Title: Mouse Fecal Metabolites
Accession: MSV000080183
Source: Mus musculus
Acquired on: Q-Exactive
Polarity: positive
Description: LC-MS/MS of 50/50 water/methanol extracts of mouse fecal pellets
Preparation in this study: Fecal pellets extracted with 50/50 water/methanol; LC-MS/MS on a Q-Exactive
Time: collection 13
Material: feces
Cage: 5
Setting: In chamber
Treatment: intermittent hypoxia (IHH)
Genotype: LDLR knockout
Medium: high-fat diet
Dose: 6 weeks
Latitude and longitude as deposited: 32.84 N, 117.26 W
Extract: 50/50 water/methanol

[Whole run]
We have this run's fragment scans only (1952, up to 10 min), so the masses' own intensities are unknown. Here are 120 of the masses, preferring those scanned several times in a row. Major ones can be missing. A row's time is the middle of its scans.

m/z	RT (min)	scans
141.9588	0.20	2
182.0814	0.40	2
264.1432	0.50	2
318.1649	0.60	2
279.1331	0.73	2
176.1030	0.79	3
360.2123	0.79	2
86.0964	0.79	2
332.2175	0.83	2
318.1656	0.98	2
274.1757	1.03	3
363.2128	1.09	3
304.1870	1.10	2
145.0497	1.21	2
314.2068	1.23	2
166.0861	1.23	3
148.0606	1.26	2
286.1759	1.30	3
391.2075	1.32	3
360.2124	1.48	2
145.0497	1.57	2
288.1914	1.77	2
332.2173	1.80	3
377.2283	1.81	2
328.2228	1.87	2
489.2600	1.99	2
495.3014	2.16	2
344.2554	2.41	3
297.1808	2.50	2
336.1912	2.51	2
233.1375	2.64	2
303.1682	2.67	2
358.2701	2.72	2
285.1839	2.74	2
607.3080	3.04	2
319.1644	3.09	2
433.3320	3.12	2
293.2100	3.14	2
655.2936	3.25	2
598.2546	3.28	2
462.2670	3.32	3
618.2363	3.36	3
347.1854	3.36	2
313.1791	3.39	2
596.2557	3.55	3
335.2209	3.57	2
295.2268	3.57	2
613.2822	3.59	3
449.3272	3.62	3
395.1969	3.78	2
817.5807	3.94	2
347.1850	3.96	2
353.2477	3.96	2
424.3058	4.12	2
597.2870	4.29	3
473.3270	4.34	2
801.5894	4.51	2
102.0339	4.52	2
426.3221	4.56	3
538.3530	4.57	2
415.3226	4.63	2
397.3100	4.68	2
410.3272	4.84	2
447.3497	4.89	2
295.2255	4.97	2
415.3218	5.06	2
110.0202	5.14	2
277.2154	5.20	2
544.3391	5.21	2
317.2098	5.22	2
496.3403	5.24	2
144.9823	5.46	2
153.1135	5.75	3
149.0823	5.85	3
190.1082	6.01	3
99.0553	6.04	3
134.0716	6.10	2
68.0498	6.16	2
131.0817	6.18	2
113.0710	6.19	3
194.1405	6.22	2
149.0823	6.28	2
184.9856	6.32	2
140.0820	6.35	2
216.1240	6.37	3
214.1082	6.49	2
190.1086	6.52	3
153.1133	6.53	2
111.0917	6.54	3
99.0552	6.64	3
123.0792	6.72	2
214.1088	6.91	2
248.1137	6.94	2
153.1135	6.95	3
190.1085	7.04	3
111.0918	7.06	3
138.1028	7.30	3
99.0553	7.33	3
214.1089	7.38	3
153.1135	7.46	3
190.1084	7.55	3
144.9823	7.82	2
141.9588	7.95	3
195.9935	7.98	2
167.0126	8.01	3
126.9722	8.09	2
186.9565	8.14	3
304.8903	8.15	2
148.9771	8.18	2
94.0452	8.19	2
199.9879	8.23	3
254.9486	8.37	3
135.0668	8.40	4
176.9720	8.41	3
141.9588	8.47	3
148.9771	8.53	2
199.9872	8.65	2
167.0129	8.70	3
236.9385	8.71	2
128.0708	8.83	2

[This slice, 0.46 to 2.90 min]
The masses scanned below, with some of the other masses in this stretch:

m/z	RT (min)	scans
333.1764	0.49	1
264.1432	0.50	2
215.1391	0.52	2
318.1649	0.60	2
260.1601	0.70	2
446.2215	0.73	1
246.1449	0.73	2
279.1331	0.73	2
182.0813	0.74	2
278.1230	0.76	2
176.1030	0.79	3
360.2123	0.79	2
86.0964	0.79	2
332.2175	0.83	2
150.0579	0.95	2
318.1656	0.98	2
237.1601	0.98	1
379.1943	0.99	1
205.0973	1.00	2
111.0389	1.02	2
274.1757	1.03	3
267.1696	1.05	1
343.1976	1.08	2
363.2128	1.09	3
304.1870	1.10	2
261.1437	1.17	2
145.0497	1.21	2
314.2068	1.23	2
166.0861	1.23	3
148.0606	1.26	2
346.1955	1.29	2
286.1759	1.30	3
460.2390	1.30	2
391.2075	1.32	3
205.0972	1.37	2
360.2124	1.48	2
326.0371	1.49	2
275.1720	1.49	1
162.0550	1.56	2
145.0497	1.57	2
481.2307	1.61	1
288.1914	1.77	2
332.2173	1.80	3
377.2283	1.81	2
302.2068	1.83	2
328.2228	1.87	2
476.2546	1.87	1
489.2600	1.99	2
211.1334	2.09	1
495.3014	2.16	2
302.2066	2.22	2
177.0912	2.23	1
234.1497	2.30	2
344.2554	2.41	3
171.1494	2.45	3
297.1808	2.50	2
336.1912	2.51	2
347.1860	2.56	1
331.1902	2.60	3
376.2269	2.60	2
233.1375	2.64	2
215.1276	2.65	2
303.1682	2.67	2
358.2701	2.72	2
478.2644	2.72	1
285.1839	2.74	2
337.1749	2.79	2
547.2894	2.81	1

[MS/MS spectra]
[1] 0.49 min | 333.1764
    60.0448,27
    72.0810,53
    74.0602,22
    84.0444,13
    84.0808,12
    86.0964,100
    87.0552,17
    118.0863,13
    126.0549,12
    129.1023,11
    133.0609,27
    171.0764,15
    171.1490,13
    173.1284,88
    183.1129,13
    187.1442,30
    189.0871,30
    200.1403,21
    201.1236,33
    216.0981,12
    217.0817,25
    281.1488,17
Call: C13H25N4O6+; most likely C13H24N4O6 as [M+H]+. No structure assigned.
Fragment ions:
- 60.0448: C2H6NO+
- 72.0810: C4H10N+
- 74.0602: C3H8NO+
- 84.0444: C4H6NO+
- 84.0808: C5H10N+
- 86.0964: C5H12N+
- 87.0552: C3H7N2O+
- 118.0863: C5H12NO2+
- 126.0549: C6H8NO2+
- 129.1023: C6H13N2O+
- 133.0609: C4H9N2O3+
- 171.0764: C7H11N2O3+
- 171.1490: C9H19N2O+
- 173.1284: C8H17N2O2+
- 183.1129: C9H15N2O2+
- 187.1442: C9H19N2O2+
- 189.0871: C7H13N2O4+
- 200.1403: C9H18N3O2+
- 201.1236: C9H17N2O3+
- 216.0981: C8H14N3O4+
- 217.0817: C8H13N2O5+

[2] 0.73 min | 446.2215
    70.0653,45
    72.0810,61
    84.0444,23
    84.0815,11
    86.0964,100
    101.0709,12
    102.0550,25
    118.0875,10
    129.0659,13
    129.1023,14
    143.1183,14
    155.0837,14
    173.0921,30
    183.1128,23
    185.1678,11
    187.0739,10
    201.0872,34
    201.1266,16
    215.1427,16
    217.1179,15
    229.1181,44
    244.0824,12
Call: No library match. Formula: undetermined. Fragments with one fitting formula: 118.0875 C5H12NO2+, 102.0550 C4H8NO2+, 101.0709 C4H9N2O+, 86.0964 C5H12N+, 84.0815 C5H10N+, 84.0444 C4H6NO+, 72.0810 C4H10N+, 70.0653 C4H8N+.

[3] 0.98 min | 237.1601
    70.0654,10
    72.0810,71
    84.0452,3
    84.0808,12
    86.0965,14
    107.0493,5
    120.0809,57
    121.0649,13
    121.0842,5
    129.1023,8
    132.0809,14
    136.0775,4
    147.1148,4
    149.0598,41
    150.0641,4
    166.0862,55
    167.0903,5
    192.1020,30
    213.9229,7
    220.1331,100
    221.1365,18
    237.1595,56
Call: C13H21N2O2+; most likely C13H20N2O2 as [M+H]+. No structure assigned.
Fragment ions:
- 70.0654: C4H8N+
- 72.0810: C4H10N+
- 84.0808: C5H10N+
- 86.0965: C5H12N+
- 107.0493: C7H7O+
- 120.0809: C8H10N+
- 121.0649: C8H9O+
- 129.1023: C6H13N2O+
- 132.0809: C9H10N+
- 149.0598: C9H9O2+ loss of C4H12N2
- 166.0862: C9H12NO2+ loss of C4H9N
- 192.1020: C11H14NO2+ loss of C2H7N
- 220.1331: C13H18NO2+ loss of NH3
- 237.1595: C13H21N2O2+ precursor
Candidates for C13H20N2O2 [M+H]+, with the chance of each:
- N-(4-aminobutyl)-3-(2-hydroxyphenyl)propanamide, NCCCCNC(=O)CCc1ccccc1O (0.19)
- N-(4-aminobutyl)-3-(4-hydroxyphenyl)propanimidic acid, NCCCCNC(=O)CCc1ccc(O)cc1 (0.18)
- none of these (0.63)

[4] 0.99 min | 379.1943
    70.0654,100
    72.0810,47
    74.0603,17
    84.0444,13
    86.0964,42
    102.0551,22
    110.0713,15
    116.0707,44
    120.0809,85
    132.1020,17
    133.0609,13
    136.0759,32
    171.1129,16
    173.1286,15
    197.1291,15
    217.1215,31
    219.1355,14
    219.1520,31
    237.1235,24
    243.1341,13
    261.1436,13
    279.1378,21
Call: Tentatively Val-Phe-Asn, CC(C)C(N)C(=O)NC(Cc1ccccc1)C(=O)NC(CC(N)=O)C(=O)O or a related isomer (C18H26N4O5, [M+H]+). Class: Polypeptides.
Fragment ions:
- 70.0654: C4H8N+
- 72.0810: C4H10N+
- 74.0603: C3H8NO+
- 84.0444: C4H6NO+
- 86.0964: C5H12N+
- 102.0551: C4H8NO2+
- 110.0713: C5H8N3+
- 116.0707: C5H10NO2+
- 120.0809: C8H10N+
- 132.1020: C6H14NO2+
- 133.0609: C4H9N2O3+
- 136.0759: C8H10NO+
- 171.1129: C8H15N2O2+
- 173.1286: C8H17N2O2+
- 197.1291: C10H17N2O2+
- 217.1215: C14H17O2+
- 219.1355: C9H19N2O4+
- 237.1235: C12H17N2O3+
- 243.1341: C11H19N2O4+
- 261.1436: C11H21N2O5+
Candidates for C18H26N4O5 [M+H]+, with the chance of each:
- Val-Phe-Asn, CC(C)C(N)C(=O)NC(Cc1ccccc1)C(=O)NC(CC(N)=O)C(=O)O (0.41)
- Phe-Val-Asn, CC(C)C(NC(=O)C(N)Cc1ccccc1)C(=O)NC(CC(N)=O)C(=O)O (0.11)
- none of these (0.48)

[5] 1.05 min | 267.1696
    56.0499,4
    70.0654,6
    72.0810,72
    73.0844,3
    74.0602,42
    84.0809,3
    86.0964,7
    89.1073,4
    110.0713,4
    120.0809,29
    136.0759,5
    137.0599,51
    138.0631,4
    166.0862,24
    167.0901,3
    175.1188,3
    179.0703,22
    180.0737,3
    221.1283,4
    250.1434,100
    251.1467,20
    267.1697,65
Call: The ion is C14H23N2O3+. Class: Phenols.
Fragment ions:
- 56.0499: C3H6N+
- 70.0654: C4H8N+
- 72.0810: C4H10N+
- 74.0602: C3H8NO+
- 86.0964: C5H12N+
- 120.0809: C8H10N+
- 136.0759: C8H10NO+
- 137.0599: C8H9O2+
- 166.0862: C9H12NO2+
- 179.0703: C10H11O3+ loss of C4H12N2
- 221.1283: C12H17N2O2+ loss of C2H6O
- 250.1434: C14H20NO3+ loss of NH3
- 267.1697: C14H23N2O3+ precursor

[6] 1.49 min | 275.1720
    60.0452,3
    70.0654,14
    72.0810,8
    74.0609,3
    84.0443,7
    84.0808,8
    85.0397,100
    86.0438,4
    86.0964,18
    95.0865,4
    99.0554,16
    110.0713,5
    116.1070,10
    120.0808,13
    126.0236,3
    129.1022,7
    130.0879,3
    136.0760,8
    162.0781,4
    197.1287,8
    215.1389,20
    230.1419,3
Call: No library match. Candidate ion formulas, none certain: C11H23N4O4+, score 0.10. Fragments with one fitting formula: 120.0808 C8H10N+, 99.0554 C4H7N2O+, 86.0964 C5H12N+, 85.0397 C3H5N2O+, 84.0808 C5H10N+, 84.0443 C4H6NO+, 72.0810 C4H10N+, 70.0654 C4H8N+.

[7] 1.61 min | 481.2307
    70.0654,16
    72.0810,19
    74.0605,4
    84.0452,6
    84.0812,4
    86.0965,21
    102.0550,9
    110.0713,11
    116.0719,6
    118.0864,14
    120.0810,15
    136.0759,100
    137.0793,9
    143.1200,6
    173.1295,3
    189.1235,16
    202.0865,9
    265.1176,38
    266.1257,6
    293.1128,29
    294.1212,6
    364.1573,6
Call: C22H33N4O8+; most likely C22H32N4O8 as [M+H]+. No structure assigned.
Fragment ions:
- 70.0654: C4H8N+
- 72.0810: C4H10N+
- 84.0452: C4H6NO+
- 86.0965: C5H12N+
- 102.0550: C4H8NO2+
- 110.0713: C5H8N3+
- 116.0719: C5H10NO2+
- 118.0864: C5H12NO2+
- 120.0810: C8H10N+
- 136.0759: C8H10NO+
- 189.1235: C8H17N2O3+
- 202.0865: C12H12NO2+
- 265.1176: C13H17N2O4+
- 293.1128: C14H17N2O5+
Candidates for C22H32N4O8 [M+H]+, with the chance of each:
- CC(NC(=O)C(CCC(=O)O)NC(=O)C(N)Cc1ccc(O)cc1)C(=O)NC(C(=O)O)C(C)C (in silico) (0.21)
- none of these (0.79)

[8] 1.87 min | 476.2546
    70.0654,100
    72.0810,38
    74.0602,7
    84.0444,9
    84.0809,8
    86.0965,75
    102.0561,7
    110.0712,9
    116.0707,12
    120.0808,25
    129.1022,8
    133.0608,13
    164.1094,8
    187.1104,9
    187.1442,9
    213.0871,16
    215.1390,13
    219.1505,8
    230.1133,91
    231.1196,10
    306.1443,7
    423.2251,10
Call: C23H34N5O6+; most likely C23H33N5O6 as [M+H]+. No structure assigned. Class: Carboxylic acids and derivatives.
Fragment ions:
- 70.0654: C4H8N+
- 72.0810: C4H10N+
- 74.0602: C3H8NO+
- 84.0444: C4H6NO+
- 84.0809: C5H10N+
- 86.0965: C5H12N+
- 102.0561: C4H8NO2+
- 110.0712: C5H8N3+
- 116.0707: C5H10NO2+
- 120.0808: C8H10N+
- 129.1022: C6H13N2O+
- 133.0608: C4H9N2O3+
- 187.1442: C9H19N2O2+
- 213.0871: C9H13N2O4+
- 215.1390: C10H19N2O3+
- 219.1505: C13H19N2O+
- 230.1133: C9H16N3O4+
- 306.1443: C15H20N3O4+
- 423.2251: C20H31N4O6+ loss of C3H3N
Candidates for C23H33N5O6 [M+H]+, with the chance of each:
- CC(C)C(NC(=O)C(N)Cc1ccccc1)C(=O)N1CCCC1C(=O)NC(CC(N)=O)C(=O)O (in silico) (0.09)
- CC(C)C(N)C(=O)NC(Cc1ccccc1)C(=O)N1CCCC1C(=O)NC(CC(N)=O)C(=O)O (in silico) (0.05)
- none of these (0.86)

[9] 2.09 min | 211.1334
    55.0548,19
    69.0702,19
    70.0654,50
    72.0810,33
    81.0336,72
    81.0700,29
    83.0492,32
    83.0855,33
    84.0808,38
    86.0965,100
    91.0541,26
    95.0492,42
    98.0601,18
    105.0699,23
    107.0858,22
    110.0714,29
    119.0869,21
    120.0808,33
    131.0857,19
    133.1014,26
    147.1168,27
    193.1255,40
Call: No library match. Formula: undetermined. Losses from the precursor: CH2O2 + H2O to 147.1168. Fragments with one fitting formula: 147.1168 C11H15+, 133.1014 C10H13+, 119.0869 C9H11+, 107.0858 C8H11+, 105.0699 C8H9+, 91.0541 C7H7+, 86.0965 C5H12N+, 83.0855 C6H11+, 81.0700 C6H9+, 72.0810 C4H10N+, 69.0702 C5H9+, 55.0548 C4H7+.

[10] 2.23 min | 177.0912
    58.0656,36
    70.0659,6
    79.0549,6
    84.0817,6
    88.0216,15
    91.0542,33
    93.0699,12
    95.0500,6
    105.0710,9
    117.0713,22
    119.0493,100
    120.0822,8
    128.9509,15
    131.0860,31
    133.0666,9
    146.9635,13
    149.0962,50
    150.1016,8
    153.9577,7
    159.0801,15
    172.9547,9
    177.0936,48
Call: The ion is C11H13O2+.
Fragment ions:
- 79.0549: C6H7+ loss of C5H6O2
- 91.0542: C7H7+ loss of C4H6O2
- 93.0699: C7H9+ loss of C4H4O2
- 95.0500: C6H7O+ loss of C5H6O
- 105.0710: C8H9+ loss of C3H4O2
- 119.0493: C8H7O+ loss of C3H6O
- 131.0860: C10H11+ loss of CH2O2
- 149.0962: C10H13O+ loss of CO
- 159.0801: C11H11O+ loss of H2O

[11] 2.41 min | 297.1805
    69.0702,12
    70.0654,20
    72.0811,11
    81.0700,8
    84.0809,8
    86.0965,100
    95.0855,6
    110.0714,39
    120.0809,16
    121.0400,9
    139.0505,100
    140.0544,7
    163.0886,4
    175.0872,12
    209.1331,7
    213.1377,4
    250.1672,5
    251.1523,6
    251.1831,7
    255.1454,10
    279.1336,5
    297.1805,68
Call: The ion is C15H25N2O4+.
Fragment ions:
- 69.0702: C5H9+
- 70.0654: C4H8N+
- 72.0811: C4H10N+
- 81.0700: C6H9+
- 84.0809: C5H10N+
- 86.0965: C5H12N+
- 95.0855: C7H11+
- 120.0809: C8H10N+
- 121.0400: C6H5N2O+
- 139.0505: C6H7N2O2+
- 213.1377: C14H17N2+
- 297.1805: C15H25N2O4+ precursor

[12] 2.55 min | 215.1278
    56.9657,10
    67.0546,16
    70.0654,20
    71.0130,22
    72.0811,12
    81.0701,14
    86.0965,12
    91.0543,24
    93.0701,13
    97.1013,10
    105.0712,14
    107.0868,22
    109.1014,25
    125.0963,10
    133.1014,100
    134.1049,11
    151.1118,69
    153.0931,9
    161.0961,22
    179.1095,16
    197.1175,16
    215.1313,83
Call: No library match. Formula: undetermined. Losses from the precursor: H2O to 197.1175, 3 H2O to 161.0961, CH2O2 + H2O to 151.1118. Fragments with one fitting formula: 109.1014 C8H13+, 107.0868 C8H11+, 97.1013 C7H13+, 93.0701 C7H9+, 86.0965 C5H12N+, 81.0701 C6H9+, 72.0811 C4H10N+, 71.0130 C3H3O2+, 70.0654 C4H8N+, 67.0546 C5H7+.

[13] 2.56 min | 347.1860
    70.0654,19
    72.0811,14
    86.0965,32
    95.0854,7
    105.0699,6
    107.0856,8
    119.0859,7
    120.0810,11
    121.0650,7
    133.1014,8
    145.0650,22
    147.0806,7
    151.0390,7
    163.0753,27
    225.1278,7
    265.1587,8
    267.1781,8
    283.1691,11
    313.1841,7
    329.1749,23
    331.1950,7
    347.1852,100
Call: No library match. Formula: undetermined. Losses from the precursor: H2O to 329.1749, CH2O2 + H2O to 283.1691. Fragments with one fitting formula: 133.1014 C10H13+, 120.0810 C8H10N+, 119.0859 C9H11+, 107.0856 C8H11+, 105.0699 C8H9+, 95.0854 C7H11+, 86.0965 C5H12N+, 72.0811 C4H10N+, 70.0654 C4H8N+.

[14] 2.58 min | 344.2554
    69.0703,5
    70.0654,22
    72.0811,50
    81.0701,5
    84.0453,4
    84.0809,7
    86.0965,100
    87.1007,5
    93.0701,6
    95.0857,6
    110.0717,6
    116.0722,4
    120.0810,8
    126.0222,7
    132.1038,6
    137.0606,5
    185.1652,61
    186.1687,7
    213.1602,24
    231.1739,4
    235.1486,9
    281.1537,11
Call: C17H34N3O4+; most likely C17H33N3O4 as [M+H]+. No structure assigned. Class: Polypeptides.
Fragment ions:
- 69.0703: C5H9+
- 70.0654: C4H8N+
- 72.0811: C4H10N+
- 81.0701: C6H9+
- 84.0453: C4H6NO+
- 84.0809: C5H10N+
- 86.0965: C5H12N+
- 93.0701: C7H9+
- 95.0857: C7H11+
- 110.0717: C5H8N3+
- 120.0810: C8H10N+
- 137.0606: C8H9O2+
- 185.1652: C10H21N2O+
- 213.1602: C11H21N2O2+
- 231.1739: C16H23O+
Candidates for C17H33N3O4 [M+H]+, with the chance of each:
- Val-Ile-Ile, CCC(C)C(NC(=O)C(NC(=O)C(N)C(C)C)C(C)CC)C(=O)O (0.06)
- Val-Ile-Leu, CCC(C)C(NC(=O)C(N)C(C)C)C(=O)NC(CC(C)C)C(=O)O (0.04)
- Val-Leu-Ile, CCC(C)C(NC(=O)C(CC(C)C)NC(=O)C(N)C(C)C)C(=O)O (0.03)
- none of these (0.87)

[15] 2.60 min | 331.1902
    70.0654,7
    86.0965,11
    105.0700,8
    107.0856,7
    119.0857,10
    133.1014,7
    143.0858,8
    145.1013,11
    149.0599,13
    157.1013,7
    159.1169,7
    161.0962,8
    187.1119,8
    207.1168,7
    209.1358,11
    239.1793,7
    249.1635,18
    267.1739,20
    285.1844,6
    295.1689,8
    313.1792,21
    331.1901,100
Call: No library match. Formula: undetermined. Losses from the precursor: H2O to 313.1792, 2 H2O to 295.1689, CH2O2 to 285.1844, CH2O2 + H2O to 267.1739. Fragments with one fitting formula: 159.1169 C12H15+, 157.1013 C12H13+, 145.1013 C11H13+, 143.0858 C11H11+, 133.1014 C10H13+, 119.0857 C9H11+, 107.0856 C8H11+, 105.0700 C8H9+, 86.0965 C5H12N+, 70.0654 C4H8N+.

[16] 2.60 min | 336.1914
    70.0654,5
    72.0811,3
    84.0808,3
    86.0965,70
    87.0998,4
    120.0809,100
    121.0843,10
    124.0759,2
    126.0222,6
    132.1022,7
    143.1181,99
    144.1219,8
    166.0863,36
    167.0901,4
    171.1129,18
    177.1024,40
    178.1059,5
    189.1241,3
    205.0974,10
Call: Tentatively Gly-Leu-Phe, CC(C)CC(NC(=O)CN)C(=O)NC(Cc1ccccc1)C(=O)O or a related isomer (C17H25N3O4, [M+H]+). Class: Carboxylic acids and derivatives.
Fragment ions:
- 70.0654: C4H8N+
- 86.0965: C5H12N+
- 120.0809: C8H10N+
- 132.1022: C6H14NO2+
- 143.1181: C7H15N2O+
- 166.0863: C9H12NO2+
- 171.1129: C8H15N2O2+
- 177.1024: C10H13N2O+
- 205.0974: C11H13N2O2+
Candidates for C17H25N3O4 [M+H]+, with the chance of each:
- Gly-Leu-Phe, CC(C)CC(NC(=O)CN)C(=O)NC(Cc1ccccc1)C(=O)O (0.29)
- Gly-Phe-Leu, CC(C)CC(NC(=O)C(Cc1ccccc1)NC(=O)CN)C(=O)O (0.05)
- Gly-Phe-Ile, CCC(C)C(NC(=O)C(Cc1ccccc1)NC(=O)CN)C(=O)O (0.05)
- Gly-Ile-Phe, CCC(C)C(NC(=O)CN)C(=O)NC(Cc1ccccc1)C(=O)O (0.05)
- none of these (0.56)

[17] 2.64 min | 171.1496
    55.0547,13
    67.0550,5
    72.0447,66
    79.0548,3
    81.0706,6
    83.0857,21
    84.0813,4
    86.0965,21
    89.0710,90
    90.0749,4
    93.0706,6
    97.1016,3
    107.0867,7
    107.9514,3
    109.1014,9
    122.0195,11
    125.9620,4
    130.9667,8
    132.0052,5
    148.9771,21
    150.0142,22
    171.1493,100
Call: [M+H]+ of C9H18N2O; best candidate, uncertain: 3-Cyclohexyl-1,1-dimethylurea, CN(C)C(=O)NC1CCCCC1.
Fragment ions:
- 55.0547: C4H7+
- 67.0550: C5H7+
- 72.0447: C3H6NO+ loss of C6H13N
- 81.0706: C6H9+ loss of C3H10N2O
- 83.0857: C6H11+ loss of C3H8N2O
- 84.0813: C5H10N+ loss of C4H9NO
- 86.0965: C5H12N+ loss of C4H7NO
- 89.0710: C3H9N2O+ loss of C6H10
- 93.0706: C7H9+
- 107.0867: C8H11+
- 109.1014: C8H13+ loss of CH6N2O
- 171.1493: C9H19N2O+ precursor
Candidates for C9H18N2O [M+H]+, with the chance of each:
- 3-Cyclohexyl-1,1-dimethylurea, CN(C)C(=O)NC1CCCCC1 (0.61)
- none of these (0.39)

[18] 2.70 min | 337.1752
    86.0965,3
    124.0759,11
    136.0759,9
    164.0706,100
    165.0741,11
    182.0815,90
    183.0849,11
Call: C17H25N2O5+; most likely C17H24N2O5 as [M+H]+. No structure assigned. This scan alone may not settle the call.
Fragment ions:
- 124.0759: C7H10NO+
- 136.0759: C8H10NO+
- 164.0706: C9H10NO2+
- 182.0815: C9H12NO3+

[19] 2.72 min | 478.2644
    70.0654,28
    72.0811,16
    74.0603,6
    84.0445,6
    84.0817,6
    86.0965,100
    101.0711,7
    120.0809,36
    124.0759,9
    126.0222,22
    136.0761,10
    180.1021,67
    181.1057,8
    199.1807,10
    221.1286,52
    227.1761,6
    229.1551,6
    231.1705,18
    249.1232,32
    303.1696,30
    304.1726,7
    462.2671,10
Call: Tentatively CC(CCC(=O)NCCS(=O)(=O)O)C1CCC2C3C(O)CC4CC(=O)CCC4(C)C3CC(O)C12C or a related isomer (C26H43NO7S, [M+H-2H2O]+). Class: Steroids and steroid derivatives. This scan alone may not settle the call.
Fragment ions:
- 70.0654: C4H8N+
- 72.0811: C4H10N+
- 74.0603: C3H8NO+
- 84.0445: C4H6NO+
- 84.0817: C5H10N+
- 86.0965: C5H12N+
- 120.0809: C8H10N+
- 124.0759: C7H10NO+
- 126.0222: C2H8NO3S+
- 136.0761: C8H10NO+
- 180.1021: C10H14NO2+

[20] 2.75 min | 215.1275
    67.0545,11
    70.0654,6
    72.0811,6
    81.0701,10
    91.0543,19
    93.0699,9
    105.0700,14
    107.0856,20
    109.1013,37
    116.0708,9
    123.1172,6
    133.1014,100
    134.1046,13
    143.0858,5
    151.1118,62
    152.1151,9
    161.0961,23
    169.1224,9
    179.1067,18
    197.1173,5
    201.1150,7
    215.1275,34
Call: The ion is C11H19O4+.
Fragment ions:
- 67.0545: C5H7+
- 81.0701: C6H9+
- 91.0543: C7H7+
- 93.0699: C7H9+
- 105.0700: C8H9+
- 107.0856: C8H11+
- 109.1013: C8H13+
- 123.1172: C9H15+ loss of C2H4O4
- 133.1014: C10H13+
- 143.0858: C11H11+
- 151.1118: C10H15O+ loss of CH2O2 + H2O
- 161.0961: C11H13O+ loss of 3 H2O
- 169.1224: C10H17O2+ loss of CH2O2
- 179.1067: C11H15O2+ loss of 2 H2O
- 197.1173: C11H17O3+ loss of H2O
- 215.1275: C11H19O4+ precursor

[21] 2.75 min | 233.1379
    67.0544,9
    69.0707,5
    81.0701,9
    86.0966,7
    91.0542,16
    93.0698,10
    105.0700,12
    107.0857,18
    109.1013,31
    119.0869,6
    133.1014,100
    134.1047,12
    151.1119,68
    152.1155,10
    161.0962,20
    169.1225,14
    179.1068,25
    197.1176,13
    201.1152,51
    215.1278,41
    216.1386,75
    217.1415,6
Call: Best ion formula, uncertain: C11H21O5+.
Fragment ions:
- 67.0544: C5H7+
- 69.0707: C5H9+
- 81.0701: C6H9+
- 91.0542: C7H7+
- 93.0698: C7H9+
- 105.0700: C8H9+
- 107.0857: C8H11+
- 109.1013: C8H13+
- 119.0869: C9H11+
- 133.1014: C10H13+
- 151.1119: C10H15O+
- 161.0962: C11H13O+
- 169.1225: C10H17O2+ loss of CH2O2 + H2O
- 179.1068: C11H15O2+ loss of 3 H2O
- 197.1176: C11H17O3+ loss of 2 H2O
- 215.1278: C11H19O4+ loss of H2O

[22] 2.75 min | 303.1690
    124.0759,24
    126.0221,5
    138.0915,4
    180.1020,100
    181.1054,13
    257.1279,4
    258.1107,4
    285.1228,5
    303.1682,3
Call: Best ion formula, uncertain: C17H23N2O3+.
Fragment ions:
- 124.0759: C7H10NO+
- 180.1020: C10H14NO2+
- 303.1682: C17H23N2O3+ precursor

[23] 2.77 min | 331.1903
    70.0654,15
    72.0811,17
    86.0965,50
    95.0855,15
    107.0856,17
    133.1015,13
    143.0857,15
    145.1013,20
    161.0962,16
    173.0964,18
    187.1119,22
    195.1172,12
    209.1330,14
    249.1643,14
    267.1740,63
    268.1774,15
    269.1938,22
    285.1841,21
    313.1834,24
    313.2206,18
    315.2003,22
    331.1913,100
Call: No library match. Formula: undetermined. Losses from the precursor: CH2O2 to 285.1841, CH2O2 + H2O to 267.1740. Fragments with one fitting formula: 145.1013 C11H13+, 143.0857 C11H11+, 133.1015 C10H13+, 107.0856 C8H11+, 95.0855 C7H11+, 86.0965 C5H12N+, 72.0811 C4H10N+, 70.0654 C4H8N+.

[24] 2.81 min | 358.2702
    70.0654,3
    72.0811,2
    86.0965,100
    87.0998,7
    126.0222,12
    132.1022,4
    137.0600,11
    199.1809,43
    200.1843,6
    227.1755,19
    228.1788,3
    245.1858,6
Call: C18H36N3O4+; most likely C18H35N3O4 as [M+H]+. No structure assigned.
Fragment ions:
- 86.0965: C5H12N+
- 137.0600: C8H9O2+
- 199.1809: C11H23N2O+
- 227.1755: C12H23N2O2+
- 245.1858: C12H25N2O3+
Candidates for C18H35N3O4 [M+H]+, with the chance of each:
- Leu-leu-leu, CC(C)CC(N)C(=O)NC(CC(C)C)C(=O)NC(CC(C)C)C(=O)O (0.15)
- Ile-Ile-Ile, CCC(C)C(N)C(=O)NC(C(=O)NC(C(=O)O)C(C)CC)C(C)CC (0.04)
- none of these (0.81)

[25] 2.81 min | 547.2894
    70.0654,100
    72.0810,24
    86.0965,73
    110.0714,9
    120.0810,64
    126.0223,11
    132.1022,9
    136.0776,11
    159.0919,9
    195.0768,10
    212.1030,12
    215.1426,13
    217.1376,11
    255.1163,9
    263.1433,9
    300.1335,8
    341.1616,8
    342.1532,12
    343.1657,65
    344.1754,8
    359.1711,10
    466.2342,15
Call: C26H39N6O7+; most likely C26H38N6O7 as [M+H]+. No structure assigned. Class: Polypeptides.
Fragment ions:
- 70.0654: C4H8N+
- 72.0810: C4H10N+
- 86.0965: C5H12N+
- 110.0714: C5H8N3+
- 120.0810: C8H10N+
- 132.1022: C6H14NO2+
- 159.0919: C10H11N2+
- 195.0768: C9H11N2O3+
- 212.1030: C9H14N3O3+
- 215.1426: C15H19O+
- 255.1163: C20H15+
- 263.1433: C19H19O+
- 300.1335: C16H18N3O3+
- 342.1532: C16H24NO7+
- 343.1657: C19H23N2O4+
- 359.1711: C18H23N4O4+

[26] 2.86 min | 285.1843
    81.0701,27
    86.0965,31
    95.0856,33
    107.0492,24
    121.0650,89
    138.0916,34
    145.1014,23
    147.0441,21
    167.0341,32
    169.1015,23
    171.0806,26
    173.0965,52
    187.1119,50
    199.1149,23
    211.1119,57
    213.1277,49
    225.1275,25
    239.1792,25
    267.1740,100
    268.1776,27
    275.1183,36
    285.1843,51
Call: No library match. Formula: undetermined. Losses from the precursor: H2O to 267.1740, CH2O2 to 239.1792. Fragments with one fitting formula: 169.1015 C13H13+, 145.1014 C11H13+, 95.0856 C7H11+, 86.0965 C5H12N+, 81.0701 C6H9+.

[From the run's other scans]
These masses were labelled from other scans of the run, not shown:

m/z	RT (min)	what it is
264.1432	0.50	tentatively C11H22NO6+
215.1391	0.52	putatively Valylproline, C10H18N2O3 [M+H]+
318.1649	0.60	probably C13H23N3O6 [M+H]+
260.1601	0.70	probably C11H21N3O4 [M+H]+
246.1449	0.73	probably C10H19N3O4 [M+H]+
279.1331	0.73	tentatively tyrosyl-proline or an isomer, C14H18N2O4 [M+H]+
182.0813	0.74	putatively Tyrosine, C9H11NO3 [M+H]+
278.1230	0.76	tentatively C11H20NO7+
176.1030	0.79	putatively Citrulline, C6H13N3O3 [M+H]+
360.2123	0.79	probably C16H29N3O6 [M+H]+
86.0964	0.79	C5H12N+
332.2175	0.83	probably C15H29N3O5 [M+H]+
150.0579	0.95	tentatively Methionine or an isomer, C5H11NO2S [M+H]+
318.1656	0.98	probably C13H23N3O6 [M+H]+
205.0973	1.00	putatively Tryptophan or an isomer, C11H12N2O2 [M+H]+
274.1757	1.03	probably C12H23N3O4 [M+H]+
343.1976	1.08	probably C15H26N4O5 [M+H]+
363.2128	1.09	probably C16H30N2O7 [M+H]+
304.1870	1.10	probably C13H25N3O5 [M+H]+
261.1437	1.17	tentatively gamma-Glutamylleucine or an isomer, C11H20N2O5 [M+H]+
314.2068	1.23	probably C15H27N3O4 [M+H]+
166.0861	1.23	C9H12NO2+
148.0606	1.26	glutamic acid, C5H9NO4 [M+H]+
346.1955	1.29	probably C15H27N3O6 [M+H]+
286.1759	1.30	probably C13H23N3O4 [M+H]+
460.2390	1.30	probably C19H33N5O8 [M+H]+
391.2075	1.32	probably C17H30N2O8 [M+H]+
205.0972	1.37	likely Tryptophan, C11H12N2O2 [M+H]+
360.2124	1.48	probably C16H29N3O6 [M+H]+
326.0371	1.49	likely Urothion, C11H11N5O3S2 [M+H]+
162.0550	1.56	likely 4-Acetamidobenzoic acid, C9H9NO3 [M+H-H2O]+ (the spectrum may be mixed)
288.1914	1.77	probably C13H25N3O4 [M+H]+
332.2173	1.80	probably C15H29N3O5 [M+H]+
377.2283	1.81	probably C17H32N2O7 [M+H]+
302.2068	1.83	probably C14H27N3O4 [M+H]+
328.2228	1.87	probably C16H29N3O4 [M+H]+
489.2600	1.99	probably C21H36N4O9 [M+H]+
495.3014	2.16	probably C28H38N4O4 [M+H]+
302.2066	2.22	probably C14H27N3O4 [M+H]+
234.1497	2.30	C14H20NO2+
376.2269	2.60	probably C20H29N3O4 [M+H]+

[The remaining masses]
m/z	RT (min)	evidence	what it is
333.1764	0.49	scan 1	probably C13H24N4O6 [M+H]+
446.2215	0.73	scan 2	not assigned
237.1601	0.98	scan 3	probably C13H20N2O2 [M+H]+
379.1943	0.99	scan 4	tentatively Val-Phe-Asn or an isomer, C18H26N4O5 [M+H]+
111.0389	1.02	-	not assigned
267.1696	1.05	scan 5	C14H23N2O3+
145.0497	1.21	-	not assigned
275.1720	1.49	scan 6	not assigned
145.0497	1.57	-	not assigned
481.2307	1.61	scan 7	probably C22H32N4O8 [M+H]+
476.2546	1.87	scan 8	probably C23H33N5O6 [M+H]+
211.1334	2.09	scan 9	not assigned
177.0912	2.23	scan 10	C11H13O2+
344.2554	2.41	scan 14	probably C17H33N3O4 [M+H]+
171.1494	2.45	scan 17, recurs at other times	tentatively 3-Cyclohexyl-1,1-dimethylurea, C9H18N2O [M+H]+ (perhaps background, or a peak's tail)
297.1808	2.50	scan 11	C15H25N2O4+
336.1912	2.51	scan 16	tentatively Gly-Leu-Phe or an isomer, C17H25N3O4 [M+H]+
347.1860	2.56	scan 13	not assigned
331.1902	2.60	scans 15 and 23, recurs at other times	not assigned (perhaps background, or a peak's tail)
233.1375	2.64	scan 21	tentatively C11H21O5+
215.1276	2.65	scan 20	C11H19O4+
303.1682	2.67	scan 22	tentatively C17H23N2O3+
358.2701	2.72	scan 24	probably C18H35N3O4 [M+H]+
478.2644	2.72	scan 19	tentatively CC(CCC(=O)NCCS(=O)(=O)O)C1CCC2C3C(O)CC4CC(=O)CCC4(C)C3CC(O)C12C or an isomer, C26H43NO7S [M+H-2H2O]+
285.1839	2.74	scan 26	not assigned
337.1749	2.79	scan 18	probably C17H24N2O5 [M+H]+
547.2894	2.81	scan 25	probably C26H38N6O7 [M+H]+